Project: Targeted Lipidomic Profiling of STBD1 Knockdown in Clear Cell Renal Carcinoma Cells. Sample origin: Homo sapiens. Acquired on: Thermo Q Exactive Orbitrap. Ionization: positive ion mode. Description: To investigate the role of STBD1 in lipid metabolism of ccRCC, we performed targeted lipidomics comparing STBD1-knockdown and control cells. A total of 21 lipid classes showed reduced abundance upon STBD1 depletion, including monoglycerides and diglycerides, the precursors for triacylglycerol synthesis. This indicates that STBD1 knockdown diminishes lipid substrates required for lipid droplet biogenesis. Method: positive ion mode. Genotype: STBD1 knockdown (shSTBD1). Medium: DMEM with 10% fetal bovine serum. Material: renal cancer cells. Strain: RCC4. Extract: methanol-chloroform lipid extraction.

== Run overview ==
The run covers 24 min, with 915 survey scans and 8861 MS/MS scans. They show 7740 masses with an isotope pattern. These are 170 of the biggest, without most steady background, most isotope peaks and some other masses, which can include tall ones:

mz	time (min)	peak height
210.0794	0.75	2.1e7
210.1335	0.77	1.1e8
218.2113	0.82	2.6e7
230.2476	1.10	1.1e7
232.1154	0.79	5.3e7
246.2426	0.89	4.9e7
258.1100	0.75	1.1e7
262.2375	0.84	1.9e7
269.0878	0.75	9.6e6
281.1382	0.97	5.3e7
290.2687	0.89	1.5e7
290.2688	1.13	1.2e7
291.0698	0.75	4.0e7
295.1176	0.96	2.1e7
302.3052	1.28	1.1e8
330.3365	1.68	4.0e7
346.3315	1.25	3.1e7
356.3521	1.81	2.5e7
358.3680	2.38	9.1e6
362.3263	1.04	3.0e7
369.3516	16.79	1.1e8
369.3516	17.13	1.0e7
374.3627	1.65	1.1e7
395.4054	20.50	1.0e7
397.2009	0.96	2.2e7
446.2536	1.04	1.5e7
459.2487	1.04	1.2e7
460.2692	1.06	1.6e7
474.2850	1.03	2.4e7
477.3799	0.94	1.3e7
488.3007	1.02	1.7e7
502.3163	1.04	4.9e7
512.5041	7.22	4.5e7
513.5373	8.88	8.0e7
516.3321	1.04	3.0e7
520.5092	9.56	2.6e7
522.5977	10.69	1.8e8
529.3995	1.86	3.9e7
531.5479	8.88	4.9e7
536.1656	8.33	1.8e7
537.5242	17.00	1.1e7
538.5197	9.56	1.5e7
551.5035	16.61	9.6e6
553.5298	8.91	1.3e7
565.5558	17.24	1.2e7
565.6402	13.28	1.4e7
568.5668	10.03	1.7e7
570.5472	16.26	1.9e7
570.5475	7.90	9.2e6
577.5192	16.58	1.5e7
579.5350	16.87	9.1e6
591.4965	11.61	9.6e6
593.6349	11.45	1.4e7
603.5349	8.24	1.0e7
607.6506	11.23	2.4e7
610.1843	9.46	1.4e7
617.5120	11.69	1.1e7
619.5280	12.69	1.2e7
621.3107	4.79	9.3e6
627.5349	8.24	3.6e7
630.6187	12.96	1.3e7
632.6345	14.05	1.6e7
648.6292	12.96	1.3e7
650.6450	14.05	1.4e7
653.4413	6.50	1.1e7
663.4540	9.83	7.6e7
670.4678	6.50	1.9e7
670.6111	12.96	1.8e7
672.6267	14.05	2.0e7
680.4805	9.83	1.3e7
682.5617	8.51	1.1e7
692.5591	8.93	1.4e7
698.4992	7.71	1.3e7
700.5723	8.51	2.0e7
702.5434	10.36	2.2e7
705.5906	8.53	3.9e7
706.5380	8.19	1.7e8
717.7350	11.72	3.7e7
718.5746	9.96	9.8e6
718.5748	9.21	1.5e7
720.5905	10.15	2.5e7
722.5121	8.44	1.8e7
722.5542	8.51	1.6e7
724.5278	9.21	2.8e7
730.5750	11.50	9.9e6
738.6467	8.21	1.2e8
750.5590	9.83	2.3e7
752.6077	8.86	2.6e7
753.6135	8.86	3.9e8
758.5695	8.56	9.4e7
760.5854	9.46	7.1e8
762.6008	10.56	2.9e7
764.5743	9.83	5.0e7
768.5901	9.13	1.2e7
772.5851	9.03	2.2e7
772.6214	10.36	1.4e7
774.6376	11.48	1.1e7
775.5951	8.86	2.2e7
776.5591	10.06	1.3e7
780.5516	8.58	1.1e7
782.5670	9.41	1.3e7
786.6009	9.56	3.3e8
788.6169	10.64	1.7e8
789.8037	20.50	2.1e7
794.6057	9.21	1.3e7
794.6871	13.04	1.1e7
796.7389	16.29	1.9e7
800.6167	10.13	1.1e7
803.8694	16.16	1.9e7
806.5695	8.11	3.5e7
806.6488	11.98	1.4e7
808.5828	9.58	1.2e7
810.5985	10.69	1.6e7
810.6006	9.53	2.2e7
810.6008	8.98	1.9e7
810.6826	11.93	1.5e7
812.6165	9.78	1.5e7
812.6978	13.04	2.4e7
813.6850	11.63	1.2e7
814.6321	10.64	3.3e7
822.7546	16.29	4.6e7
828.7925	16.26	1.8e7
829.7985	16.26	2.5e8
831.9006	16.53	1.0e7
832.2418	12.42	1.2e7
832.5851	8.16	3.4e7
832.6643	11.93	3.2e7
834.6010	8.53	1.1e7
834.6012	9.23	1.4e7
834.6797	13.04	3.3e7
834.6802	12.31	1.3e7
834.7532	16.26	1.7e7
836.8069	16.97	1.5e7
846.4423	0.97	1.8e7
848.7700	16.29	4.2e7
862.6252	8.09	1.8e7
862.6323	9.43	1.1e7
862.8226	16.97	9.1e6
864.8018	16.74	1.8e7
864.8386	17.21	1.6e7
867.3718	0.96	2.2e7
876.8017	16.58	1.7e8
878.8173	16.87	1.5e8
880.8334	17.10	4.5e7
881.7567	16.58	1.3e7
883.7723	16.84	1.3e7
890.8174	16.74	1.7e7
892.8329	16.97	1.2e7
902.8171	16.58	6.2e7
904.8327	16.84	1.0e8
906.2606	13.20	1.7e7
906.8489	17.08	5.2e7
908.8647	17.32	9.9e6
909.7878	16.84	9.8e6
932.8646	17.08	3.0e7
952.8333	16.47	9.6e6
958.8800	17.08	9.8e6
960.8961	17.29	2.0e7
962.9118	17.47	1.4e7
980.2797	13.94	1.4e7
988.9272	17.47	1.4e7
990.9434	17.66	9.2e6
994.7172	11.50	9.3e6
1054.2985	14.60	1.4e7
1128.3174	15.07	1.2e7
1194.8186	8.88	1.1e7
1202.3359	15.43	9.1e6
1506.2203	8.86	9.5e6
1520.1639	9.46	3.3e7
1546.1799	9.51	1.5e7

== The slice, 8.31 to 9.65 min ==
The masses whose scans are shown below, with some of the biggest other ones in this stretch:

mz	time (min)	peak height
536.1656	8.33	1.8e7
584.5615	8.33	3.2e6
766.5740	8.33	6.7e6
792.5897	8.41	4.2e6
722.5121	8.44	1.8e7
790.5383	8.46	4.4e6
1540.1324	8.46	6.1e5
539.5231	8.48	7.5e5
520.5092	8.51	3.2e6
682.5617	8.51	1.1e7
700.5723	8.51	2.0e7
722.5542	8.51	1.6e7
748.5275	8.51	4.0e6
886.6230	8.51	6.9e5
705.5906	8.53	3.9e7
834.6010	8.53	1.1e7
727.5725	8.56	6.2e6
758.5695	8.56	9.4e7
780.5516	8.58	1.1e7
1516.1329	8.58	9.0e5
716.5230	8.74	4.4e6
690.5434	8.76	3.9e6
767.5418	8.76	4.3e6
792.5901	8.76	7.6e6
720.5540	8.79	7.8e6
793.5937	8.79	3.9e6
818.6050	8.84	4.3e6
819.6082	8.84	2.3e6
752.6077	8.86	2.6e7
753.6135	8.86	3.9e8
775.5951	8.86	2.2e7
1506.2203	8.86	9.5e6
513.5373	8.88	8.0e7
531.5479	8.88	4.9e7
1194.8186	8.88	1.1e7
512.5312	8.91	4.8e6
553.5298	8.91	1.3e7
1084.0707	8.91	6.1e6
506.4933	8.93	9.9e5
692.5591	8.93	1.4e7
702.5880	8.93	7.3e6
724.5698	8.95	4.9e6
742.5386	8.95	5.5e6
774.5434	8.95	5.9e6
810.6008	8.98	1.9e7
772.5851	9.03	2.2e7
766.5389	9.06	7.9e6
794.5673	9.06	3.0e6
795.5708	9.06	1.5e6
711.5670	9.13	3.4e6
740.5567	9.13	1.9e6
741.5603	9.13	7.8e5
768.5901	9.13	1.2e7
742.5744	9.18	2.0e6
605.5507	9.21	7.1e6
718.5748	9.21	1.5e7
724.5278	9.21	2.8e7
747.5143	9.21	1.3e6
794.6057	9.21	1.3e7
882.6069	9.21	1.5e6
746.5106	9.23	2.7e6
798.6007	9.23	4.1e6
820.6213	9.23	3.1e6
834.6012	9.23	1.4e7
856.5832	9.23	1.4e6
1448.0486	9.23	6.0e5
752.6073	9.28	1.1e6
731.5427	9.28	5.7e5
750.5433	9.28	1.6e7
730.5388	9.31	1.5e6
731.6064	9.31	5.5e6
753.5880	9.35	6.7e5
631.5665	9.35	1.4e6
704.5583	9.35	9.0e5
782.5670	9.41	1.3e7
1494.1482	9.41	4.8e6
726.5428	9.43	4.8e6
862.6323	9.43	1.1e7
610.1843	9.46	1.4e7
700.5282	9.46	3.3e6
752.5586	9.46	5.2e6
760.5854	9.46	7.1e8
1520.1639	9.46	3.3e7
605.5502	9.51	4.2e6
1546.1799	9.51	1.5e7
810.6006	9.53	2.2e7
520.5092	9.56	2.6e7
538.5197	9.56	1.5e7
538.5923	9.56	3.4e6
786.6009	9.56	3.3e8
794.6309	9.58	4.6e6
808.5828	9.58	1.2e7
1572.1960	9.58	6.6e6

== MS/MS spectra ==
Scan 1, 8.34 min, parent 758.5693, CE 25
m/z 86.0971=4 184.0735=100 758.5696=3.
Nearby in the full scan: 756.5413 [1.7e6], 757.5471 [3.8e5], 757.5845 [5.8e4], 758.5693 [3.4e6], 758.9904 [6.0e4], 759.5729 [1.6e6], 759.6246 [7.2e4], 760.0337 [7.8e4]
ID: [M+H]+ of PC 34:2, C42H80NO8P. Estimated probability 0.99.
Assigned peaks: 758.5696 C42H81NO8P+ (precursor); 184.0735 C5H15NO4P+; 86.0971 C5H12N+

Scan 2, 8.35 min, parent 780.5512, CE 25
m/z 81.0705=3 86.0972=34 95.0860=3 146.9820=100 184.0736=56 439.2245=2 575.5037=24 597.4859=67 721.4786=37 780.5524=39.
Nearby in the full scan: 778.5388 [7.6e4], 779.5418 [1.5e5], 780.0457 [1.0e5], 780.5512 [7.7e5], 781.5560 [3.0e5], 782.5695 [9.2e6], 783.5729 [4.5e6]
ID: Elutes with scan 1, and together they fit one molecule, C42H80NO8P, as [M+H]+ there and [M+Na]+ here. That would make the ion C42H80NNaO8P+.
Assigned peaks: 780.5524 C42H80NNaO8P+ (precursor); 575.5037 C35H68NaO4+; 146.9820 C2H5NaO4P+; 86.0972 C5H12N+

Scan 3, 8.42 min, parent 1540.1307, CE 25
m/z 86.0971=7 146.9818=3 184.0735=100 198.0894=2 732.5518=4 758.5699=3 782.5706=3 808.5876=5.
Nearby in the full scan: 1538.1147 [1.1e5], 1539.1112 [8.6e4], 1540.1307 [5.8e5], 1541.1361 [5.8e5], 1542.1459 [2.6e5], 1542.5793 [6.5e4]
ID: Tentative composition C86H161N2O16P2+.
Assigned peaks: 184.0735 C5H15NO4P+; 86.0971 C5H12N+

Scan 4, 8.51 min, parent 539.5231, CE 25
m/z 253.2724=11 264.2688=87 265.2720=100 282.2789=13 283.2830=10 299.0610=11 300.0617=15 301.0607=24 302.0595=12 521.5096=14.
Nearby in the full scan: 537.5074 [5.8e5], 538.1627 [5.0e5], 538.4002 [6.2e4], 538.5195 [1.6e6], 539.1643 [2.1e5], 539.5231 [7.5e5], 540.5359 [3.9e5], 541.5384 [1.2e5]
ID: The ion is C34H68NO3+. What was isolated is the M+1 isotope of that ion.

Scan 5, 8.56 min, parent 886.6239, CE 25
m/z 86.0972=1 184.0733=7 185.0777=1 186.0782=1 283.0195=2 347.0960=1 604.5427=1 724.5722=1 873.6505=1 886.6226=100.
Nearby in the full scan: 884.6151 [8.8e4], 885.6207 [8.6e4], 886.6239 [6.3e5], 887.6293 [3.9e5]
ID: Precursor loses C6H10O5 to 724.5722. By mass alone: 86.0972 C5H12N+. Formula: undetermined. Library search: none.

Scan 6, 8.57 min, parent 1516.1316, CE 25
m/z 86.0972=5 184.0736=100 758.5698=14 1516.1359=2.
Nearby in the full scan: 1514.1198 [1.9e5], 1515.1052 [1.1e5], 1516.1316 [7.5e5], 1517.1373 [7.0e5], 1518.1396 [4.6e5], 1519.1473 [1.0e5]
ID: This mass peaks at the same time as that of scan 1, and the two masses fit one molecule, C42H80NO8P, as [M+H]+ there and [2M+H]+ here. Probably PC 34:2, C42H80NO8P, as [2M+H]+. This ion alone may not settle the call. Estimated probability 0.80.
Assigned peaks: 1516.1359 C84H161N2O16P2+ (precursor); 184.0736 C5H15NO4P+; 86.0972 C5H12N+

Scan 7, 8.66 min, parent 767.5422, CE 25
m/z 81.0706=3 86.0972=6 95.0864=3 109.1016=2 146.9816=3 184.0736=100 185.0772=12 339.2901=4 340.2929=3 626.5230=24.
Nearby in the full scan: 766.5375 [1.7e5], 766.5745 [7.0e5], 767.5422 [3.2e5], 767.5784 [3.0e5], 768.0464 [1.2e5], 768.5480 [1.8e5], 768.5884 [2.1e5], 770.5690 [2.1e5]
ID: The ion is C43H77NO8P+. What was isolated is the M+1 isotope of that ion. Estimated probability 0.97.

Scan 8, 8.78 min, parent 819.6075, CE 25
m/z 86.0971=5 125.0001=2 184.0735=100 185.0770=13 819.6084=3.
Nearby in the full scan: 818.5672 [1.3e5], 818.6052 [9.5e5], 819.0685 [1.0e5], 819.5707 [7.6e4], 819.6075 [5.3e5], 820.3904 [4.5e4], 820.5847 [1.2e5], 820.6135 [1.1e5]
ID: Probably PC O-40:7, C48H84NO7P, as [M+H]+. What was isolated is the M+1 isotope of that ion. Estimated probability 0.82.

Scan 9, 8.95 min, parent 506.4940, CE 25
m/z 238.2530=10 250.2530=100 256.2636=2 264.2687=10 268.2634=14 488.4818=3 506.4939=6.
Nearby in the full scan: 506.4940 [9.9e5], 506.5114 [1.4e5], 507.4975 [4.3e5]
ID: The ion is C33H64NO2+.

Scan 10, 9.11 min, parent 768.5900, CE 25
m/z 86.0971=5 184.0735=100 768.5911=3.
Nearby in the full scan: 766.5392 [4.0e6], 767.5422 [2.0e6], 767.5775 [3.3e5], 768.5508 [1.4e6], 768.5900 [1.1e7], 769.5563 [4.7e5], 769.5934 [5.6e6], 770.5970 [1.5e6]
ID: ether phosphatidylcholine; PC O-36:4; C44H82NO7P; [M+H]+.
Assigned peaks: 768.5911 C44H83NO7P+ (precursor); 184.0735 C5H15NO4P+; 86.0971 C5H12N+

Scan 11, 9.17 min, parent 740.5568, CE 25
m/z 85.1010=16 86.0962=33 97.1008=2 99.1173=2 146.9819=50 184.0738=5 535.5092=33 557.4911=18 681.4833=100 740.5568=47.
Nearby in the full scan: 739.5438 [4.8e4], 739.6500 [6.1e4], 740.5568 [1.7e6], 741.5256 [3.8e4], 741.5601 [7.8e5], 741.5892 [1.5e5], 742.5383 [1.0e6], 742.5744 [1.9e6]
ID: Tentative composition C40H80NNaO7P+. Estimated probability 0.85.
Assigned peaks: 740.5568 C40H80NNaO7P+ (precursor); 535.5092 C33H68NaO3+; 146.9819 C2H5NaO4P+; 86.0962 C5H12N+; 85.1010 C6H13+

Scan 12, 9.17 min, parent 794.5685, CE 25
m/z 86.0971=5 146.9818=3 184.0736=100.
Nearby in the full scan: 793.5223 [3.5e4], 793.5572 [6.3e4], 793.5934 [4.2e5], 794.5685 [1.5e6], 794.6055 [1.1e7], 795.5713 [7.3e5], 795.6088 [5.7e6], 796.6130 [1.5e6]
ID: The ion is C43H82NNaO8P+. Estimated probability 0.98. Class: Glycerophospholipids. This ion alone may not settle the call.
Assigned peaks: 86.0971 C5H12N+

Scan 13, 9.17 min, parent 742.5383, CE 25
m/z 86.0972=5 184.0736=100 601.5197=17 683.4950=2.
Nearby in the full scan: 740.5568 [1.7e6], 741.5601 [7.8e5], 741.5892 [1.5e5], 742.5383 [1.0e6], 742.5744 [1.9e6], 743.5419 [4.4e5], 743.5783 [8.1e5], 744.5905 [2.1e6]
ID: The ion is C41H77NO8P+. Estimated probability 1.00.
Assigned peaks: 184.0736 C5H15NO4P+; 86.0972 C5H12N+

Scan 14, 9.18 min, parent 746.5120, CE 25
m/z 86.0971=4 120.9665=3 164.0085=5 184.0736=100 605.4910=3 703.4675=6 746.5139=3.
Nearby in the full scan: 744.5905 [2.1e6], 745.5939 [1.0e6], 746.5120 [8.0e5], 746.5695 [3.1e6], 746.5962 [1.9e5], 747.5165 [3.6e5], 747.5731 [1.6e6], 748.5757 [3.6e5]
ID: Tentative composition C43H73NO7P+. This ion alone may not settle the call. Estimated probability 0.72. The spectrum may be mixed.
Assigned peaks: 746.5139 C43H73NO7P+ (precursor); 184.0736 C5H15NO4P+; 86.0971 C5H12N+

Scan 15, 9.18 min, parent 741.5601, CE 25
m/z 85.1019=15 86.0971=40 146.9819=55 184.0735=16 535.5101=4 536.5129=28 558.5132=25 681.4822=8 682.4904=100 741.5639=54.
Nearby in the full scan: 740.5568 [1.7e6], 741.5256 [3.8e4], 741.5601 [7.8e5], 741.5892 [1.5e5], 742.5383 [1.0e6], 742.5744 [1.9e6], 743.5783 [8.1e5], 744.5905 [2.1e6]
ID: Tentative composition C40H80NNaO7P+. What was isolated is the M+1 isotope of that ion.

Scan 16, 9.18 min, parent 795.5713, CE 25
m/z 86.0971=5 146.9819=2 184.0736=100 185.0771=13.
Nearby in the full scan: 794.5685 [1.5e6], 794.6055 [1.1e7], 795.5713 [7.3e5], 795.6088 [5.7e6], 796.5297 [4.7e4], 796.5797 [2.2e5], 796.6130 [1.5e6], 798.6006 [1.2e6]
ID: Tentative composition C45H81NO8P+. The spectrum may be mixed.

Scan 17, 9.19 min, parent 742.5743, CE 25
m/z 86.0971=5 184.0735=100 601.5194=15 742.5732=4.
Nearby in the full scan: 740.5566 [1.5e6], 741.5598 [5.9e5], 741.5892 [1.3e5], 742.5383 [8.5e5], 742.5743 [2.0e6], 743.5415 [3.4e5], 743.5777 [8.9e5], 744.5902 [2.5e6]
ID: [M+H]+ of PC O-34:3, C42H80NO7P (rule-based lipid annotation).
Assigned peaks: 742.5732 C42H81NO7P+ (precursor); 184.0735 C5H15NO4P+; 86.0971 C5H12N+

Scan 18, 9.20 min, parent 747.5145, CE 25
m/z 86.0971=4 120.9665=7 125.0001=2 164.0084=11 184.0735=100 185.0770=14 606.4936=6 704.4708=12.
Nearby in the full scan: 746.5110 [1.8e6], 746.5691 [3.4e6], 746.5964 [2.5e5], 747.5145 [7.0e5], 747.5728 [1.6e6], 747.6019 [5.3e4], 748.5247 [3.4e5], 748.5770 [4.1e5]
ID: Tentative composition C41H74NNaO7P+. Estimated probability 0.71. Class: Glycerophospholipids. What was isolated is the M+1 isotope of that ion. The spectrum may be mixed.

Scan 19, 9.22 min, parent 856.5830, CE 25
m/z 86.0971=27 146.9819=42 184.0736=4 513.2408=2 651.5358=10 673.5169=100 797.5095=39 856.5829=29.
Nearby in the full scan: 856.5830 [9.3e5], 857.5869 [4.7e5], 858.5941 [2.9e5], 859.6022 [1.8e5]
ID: Tentatively the lipid PC 40:6 (C48H84NO8P, [M+Na]+). Estimated probability 0.60.
Assigned peaks: 856.5829 C48H84NNaO8P+ (precursor); 673.5169 C36H75NaO7P+; 146.9819 C2H5NaO4P+; 86.0971 C5H12N+

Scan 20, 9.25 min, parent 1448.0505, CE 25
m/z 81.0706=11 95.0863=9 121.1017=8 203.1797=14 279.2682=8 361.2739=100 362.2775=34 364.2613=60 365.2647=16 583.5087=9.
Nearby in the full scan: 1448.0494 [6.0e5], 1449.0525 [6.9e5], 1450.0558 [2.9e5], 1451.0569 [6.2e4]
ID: Tentative composition C82H149N2O14P2+. This ion alone may not settle the call.

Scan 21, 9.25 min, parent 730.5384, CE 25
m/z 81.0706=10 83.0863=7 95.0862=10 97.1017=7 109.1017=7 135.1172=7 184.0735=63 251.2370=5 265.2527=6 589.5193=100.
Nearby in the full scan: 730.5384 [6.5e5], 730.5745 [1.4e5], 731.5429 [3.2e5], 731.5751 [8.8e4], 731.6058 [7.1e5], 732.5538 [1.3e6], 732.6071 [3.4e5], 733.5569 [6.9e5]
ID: The ion is C40H77NO8P+.

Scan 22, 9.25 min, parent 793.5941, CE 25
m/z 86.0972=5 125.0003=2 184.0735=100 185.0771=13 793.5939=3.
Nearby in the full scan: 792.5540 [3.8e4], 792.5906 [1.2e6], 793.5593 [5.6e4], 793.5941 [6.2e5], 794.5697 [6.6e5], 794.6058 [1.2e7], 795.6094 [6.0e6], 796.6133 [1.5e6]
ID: Probably PC O-38:6, C46H82NO7P, as [M+H]+. What was isolated is the M+1 isotope of that ion. Estimated probability 0.83.

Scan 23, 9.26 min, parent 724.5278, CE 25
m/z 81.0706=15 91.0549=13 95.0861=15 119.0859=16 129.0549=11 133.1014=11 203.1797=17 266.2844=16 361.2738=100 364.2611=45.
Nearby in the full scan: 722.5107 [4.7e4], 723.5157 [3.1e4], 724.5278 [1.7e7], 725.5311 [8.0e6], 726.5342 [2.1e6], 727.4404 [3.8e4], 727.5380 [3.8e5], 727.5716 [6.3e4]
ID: The ion is C41H75NO7P+.

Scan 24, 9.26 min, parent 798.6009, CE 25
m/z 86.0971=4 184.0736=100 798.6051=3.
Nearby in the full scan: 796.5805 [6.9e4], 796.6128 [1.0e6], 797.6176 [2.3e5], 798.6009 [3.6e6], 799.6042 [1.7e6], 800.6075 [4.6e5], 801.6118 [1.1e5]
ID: Tentative composition C45H85NO8P+.
Assigned peaks: 798.6051 C45H85NO8P+ (precursor); 184.0736 C5H15NO4P+; 86.0971 C5H12N+

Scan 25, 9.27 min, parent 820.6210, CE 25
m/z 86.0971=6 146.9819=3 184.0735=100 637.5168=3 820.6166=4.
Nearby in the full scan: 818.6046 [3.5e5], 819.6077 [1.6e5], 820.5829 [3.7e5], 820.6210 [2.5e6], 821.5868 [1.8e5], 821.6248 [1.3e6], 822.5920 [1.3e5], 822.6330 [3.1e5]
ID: Likely formula C48H86NO7P ([M+H]+, ion C48H87NO7P+). Estimated probability 0.91. Class: Glycerophospholipids.
Assigned peaks: 820.6166 C48H87NO7P+ (precursor); 184.0735 C5H15NO4P+; 86.0971 C5H12N+

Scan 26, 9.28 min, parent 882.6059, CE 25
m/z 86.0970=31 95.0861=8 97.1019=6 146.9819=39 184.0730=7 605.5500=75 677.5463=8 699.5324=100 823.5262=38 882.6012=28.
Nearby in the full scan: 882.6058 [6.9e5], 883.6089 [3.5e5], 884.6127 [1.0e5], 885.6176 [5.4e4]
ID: The ion is C45H89NO13P+. This ion alone may not settle the call.

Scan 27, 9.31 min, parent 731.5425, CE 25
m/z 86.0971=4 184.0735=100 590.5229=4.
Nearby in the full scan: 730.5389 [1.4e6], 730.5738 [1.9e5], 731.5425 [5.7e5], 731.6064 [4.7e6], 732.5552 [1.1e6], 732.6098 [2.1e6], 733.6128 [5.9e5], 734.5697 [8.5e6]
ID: Tentative composition C40H77NO8P+. The spectrum may be mixed.

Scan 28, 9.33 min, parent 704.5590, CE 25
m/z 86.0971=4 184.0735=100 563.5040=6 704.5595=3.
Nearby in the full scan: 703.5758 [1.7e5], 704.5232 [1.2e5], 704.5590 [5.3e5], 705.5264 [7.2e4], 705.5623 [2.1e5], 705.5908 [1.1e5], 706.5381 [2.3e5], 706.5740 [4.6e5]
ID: [M+H]+ of PC O-31:1, C39H78NO7P. Estimated probability 0.99.
Assigned peaks: 704.5595 C39H79NO7P+ (precursor); 184.0735 C5H15NO4P+

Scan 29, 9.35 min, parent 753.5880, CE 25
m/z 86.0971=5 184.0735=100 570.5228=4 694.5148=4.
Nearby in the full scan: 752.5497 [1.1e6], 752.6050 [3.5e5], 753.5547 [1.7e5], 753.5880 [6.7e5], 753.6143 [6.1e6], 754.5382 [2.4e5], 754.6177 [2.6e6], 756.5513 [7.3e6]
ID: The ion is C41H83N2NaO6P+. Estimated probability 0.91.
Assigned peaks: 86.0971 C5H12N+

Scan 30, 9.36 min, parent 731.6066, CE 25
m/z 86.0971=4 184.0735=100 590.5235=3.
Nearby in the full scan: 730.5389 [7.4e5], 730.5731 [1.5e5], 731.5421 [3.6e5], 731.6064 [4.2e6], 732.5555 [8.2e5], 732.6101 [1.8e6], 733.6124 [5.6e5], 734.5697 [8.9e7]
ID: The ion is C41H84N2O6P+. Estimated probability 1.00.
Assigned peaks: 184.0735 C5H15NO4P+; 86.0971 C5H12N+

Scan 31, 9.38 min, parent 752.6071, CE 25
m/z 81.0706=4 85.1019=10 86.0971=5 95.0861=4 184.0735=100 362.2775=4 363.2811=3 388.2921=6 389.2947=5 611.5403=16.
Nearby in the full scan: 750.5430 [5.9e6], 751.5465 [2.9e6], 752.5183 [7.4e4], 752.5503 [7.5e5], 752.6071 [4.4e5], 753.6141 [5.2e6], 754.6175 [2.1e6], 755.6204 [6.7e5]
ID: By mass alone: 86.0971 C5H12N+, 85.1019 C6H13+. Formula: undetermined. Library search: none. The spectrum may be mixed.

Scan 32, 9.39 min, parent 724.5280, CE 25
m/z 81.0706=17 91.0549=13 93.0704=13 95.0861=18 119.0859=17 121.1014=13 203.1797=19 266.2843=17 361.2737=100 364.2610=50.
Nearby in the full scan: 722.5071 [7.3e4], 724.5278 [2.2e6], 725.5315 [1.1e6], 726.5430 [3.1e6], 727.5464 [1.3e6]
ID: The ion is C41H75NO7P+.

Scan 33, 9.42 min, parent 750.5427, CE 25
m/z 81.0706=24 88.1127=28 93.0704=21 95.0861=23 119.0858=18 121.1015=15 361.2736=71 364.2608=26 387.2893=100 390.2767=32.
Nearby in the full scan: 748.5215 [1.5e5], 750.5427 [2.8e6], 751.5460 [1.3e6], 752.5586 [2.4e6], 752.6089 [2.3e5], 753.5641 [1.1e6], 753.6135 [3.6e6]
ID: The ion is C43H77NO7P+. Estimated probability 1.00.
Assigned peaks: 121.1015 C9H13+; 119.0858 C9H11+; 95.0861 C7H11+; 93.0704 C7H9+; 88.1127 C5H14N+; 81.0706 C6H9+

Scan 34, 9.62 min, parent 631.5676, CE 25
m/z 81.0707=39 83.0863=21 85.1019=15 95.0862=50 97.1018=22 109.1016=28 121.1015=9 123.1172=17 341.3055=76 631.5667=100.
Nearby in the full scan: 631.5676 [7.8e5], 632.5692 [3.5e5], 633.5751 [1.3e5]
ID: The ion is C41H75O4+. Estimated probability 1.00.
Assigned peaks: 631.5667 C41H75O4+ (precursor); 123.1172 C9H15+; 121.1015 C9H13+; 109.1016 C8H13+; 97.1018 C7H13+; 95.0862 C7H11+; 85.1019 C6H13+; 83.0863 C6H11+; 81.0707 C6H9+

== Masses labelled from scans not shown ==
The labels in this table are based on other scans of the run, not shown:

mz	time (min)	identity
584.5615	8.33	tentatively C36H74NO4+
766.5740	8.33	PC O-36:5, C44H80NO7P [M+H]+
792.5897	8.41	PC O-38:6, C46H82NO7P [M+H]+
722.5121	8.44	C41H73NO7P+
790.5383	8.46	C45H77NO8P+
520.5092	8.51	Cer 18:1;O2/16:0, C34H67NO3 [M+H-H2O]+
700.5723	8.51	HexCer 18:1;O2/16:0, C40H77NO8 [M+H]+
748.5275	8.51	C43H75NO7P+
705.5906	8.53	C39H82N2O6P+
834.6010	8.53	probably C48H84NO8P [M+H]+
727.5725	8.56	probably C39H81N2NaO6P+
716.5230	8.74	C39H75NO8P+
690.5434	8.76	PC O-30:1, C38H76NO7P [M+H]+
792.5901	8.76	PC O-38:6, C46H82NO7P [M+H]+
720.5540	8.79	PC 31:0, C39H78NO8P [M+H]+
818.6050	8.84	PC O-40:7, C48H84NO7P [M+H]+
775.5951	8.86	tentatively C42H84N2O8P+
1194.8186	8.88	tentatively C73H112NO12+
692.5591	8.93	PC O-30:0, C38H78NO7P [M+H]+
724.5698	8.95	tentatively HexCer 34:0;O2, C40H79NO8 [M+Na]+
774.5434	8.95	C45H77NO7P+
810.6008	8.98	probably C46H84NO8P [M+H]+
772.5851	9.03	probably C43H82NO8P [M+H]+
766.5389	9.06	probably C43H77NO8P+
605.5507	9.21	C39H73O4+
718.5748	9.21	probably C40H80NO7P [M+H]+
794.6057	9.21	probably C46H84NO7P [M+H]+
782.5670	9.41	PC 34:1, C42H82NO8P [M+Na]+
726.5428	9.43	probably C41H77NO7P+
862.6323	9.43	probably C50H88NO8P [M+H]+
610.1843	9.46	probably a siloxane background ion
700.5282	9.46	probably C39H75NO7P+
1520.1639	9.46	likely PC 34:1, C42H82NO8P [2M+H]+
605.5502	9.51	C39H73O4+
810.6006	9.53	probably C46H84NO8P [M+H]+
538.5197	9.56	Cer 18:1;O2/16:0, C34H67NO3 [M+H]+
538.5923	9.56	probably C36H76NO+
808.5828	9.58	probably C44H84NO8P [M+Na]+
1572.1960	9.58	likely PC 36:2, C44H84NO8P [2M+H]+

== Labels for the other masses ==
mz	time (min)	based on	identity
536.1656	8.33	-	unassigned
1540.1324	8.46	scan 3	tentatively C86H161N2O16P2+
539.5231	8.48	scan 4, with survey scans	probably an isotope peak of 538.5197
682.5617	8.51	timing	probably [M+H-H2O]+ of the molecule that gives 700.5723 (HexCer 18:1;O2/16:0)
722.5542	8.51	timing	probably [M+Na]+ of the molecule that gives 700.5723 (HexCer 18:1;O2/16:0)
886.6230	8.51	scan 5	unassigned
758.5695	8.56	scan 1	PC 34:2, C42H80NO8P [M+H]+
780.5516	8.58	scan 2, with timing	probably [M+Na]+ of the molecule that gives 758.5695 (PC 34:2)
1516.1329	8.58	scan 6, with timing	probably [2M+H]+ of the molecule that gives 758.5695 (PC 34:2)
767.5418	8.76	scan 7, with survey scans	probably an isotope peak of 766.5384
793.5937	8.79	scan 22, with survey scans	probably an isotope peak of 792.5901
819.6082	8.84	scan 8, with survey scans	probably an isotope peak of 818.6050
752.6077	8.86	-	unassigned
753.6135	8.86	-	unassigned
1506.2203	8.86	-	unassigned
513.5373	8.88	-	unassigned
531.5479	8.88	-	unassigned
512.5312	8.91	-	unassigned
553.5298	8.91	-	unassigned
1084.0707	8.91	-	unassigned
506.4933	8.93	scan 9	probably C33H64NO2+
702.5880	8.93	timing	probably [M+H]+ of the molecule that gives 724.5698 (tentatively HexCer 34:0;O2)
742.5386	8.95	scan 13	C41H77NO8P+
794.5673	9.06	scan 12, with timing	probably [M+Na]+ of the molecule that gives 772.5851 (C43H82NO8P)
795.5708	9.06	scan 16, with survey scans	probably an isotope peak of 794.5673
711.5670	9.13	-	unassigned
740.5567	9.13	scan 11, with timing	probably [M+Na]+ of the molecule that gives 718.5748 (C40H80NO7P)
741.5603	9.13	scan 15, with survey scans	probably an isotope peak of 740.5567
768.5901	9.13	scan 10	PC O-36:4, C44H82NO7P [M+H]+
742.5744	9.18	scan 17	PC O-34:3, C42H80NO7P [M+H]+
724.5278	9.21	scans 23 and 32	probably C41H75NO7P+, which with 1448.0486 fits [M+H]+ of C41H74NO7P
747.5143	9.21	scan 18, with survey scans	probably an isotope peak of 746.5106
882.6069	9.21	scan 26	probably C45H89NO13P+
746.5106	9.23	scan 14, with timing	tentatively C43H73NO7P+ (the spectrum may be mixed), though it may just be [M+Na]+ of the molecule that gives 724.5278 (C41H74NO7P)
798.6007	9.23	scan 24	tentatively C45H85NO8P+
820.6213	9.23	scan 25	probably C48H86NO7P [M+H]+
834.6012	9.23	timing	probably [M+H]+ of the molecule that gives 856.5832 (tentatively PC 40:6)
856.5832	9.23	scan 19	tentatively PC 40:6, C48H84NO8P [M+Na]+
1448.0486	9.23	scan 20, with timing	probably [2M+H]+ of the molecule that gives 724.5278 (C41H74NO7P)
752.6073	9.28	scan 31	unassigned
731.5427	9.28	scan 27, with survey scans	probably an isotope peak of 730.5388
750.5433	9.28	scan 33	C43H77NO7P+
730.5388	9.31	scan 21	probably C40H77NO8P+
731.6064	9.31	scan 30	C41H84N2O6P+
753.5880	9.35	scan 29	C41H83N2NaO6P+
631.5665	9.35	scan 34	C41H75O4+
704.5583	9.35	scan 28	PC O-31:1, C39H78NO7P [M+H]+
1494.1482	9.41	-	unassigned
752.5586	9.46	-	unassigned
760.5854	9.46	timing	probably [M+H]+ of the molecule that gives 782.5670 (PC 34:1)
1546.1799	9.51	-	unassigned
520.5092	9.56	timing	probably [M+H-H2O]+ of the molecule that gives 538.5197 (Cer 18:1;O2/16:0)
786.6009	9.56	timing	probably [M+H]+ of the molecule that gives 1572.1960 (likely PC 36:2)
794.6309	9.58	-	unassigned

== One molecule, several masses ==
- At 8.51 min, 3 masses probably come from one molecule, HexCer 18:1;O2/16:0 (C40H77NO8): 700.5723 [M+H]+, 722.5542 [M+Na]+ and 682.5617 [M+H-H2O]+.
- At 8.56 min, 3 masses probably come from one molecule, PC 34:2 (C42H80NO8P): 758.5695 [M+H]+, 780.5516 [M+Na]+ and 1516.1329 [2M+H]+.
- At 8.95 min, 2 masses probably come from one molecule, tentatively HexCer 34:0;O2 (C40H79NO8): 724.5698 [M+Na]+ and 702.5880 [M+H]+.
- At 9.03 min, 2 masses probably come from one molecule, C43H82NO8P: 772.5851 [M+H]+ and 794.5673 [M+Na]+.
- At 9.21 min, 2 masses probably come from one molecule, C40H80NO7P: 718.5748 [M+H]+ and 740.5567 [M+Na]+.
- At 9.21 min, 2 masses probably come from one molecule, C41H74NO7P: 724.5278 [M+H]+ and 1448.0486 [2M+H]+.
- At 9.23 min, 2 masses probably come from one molecule, tentatively PC 40:6 (C48H84NO8P): 856.5832 [M+Na]+ and 834.6012 [M+H]+.
- At 9.41 min, 2 masses probably come from one molecule, PC 34:1 (C42H82NO8P): 782.5670 [M+Na]+ and 760.5854 [M+H]+.
- At 9.56 min, 2 masses probably come from one molecule, Cer 18:1;O2/16:0 (C34H67NO3): 538.5197 [M+H]+ and 520.5092 [M+H-H2O]+.
- At 9.58 min, 2 masses probably come from one molecule, likely PC 36:2 (C44H84NO8P): 1572.1960 [2M+H]+ and 786.6009 [M+H]+.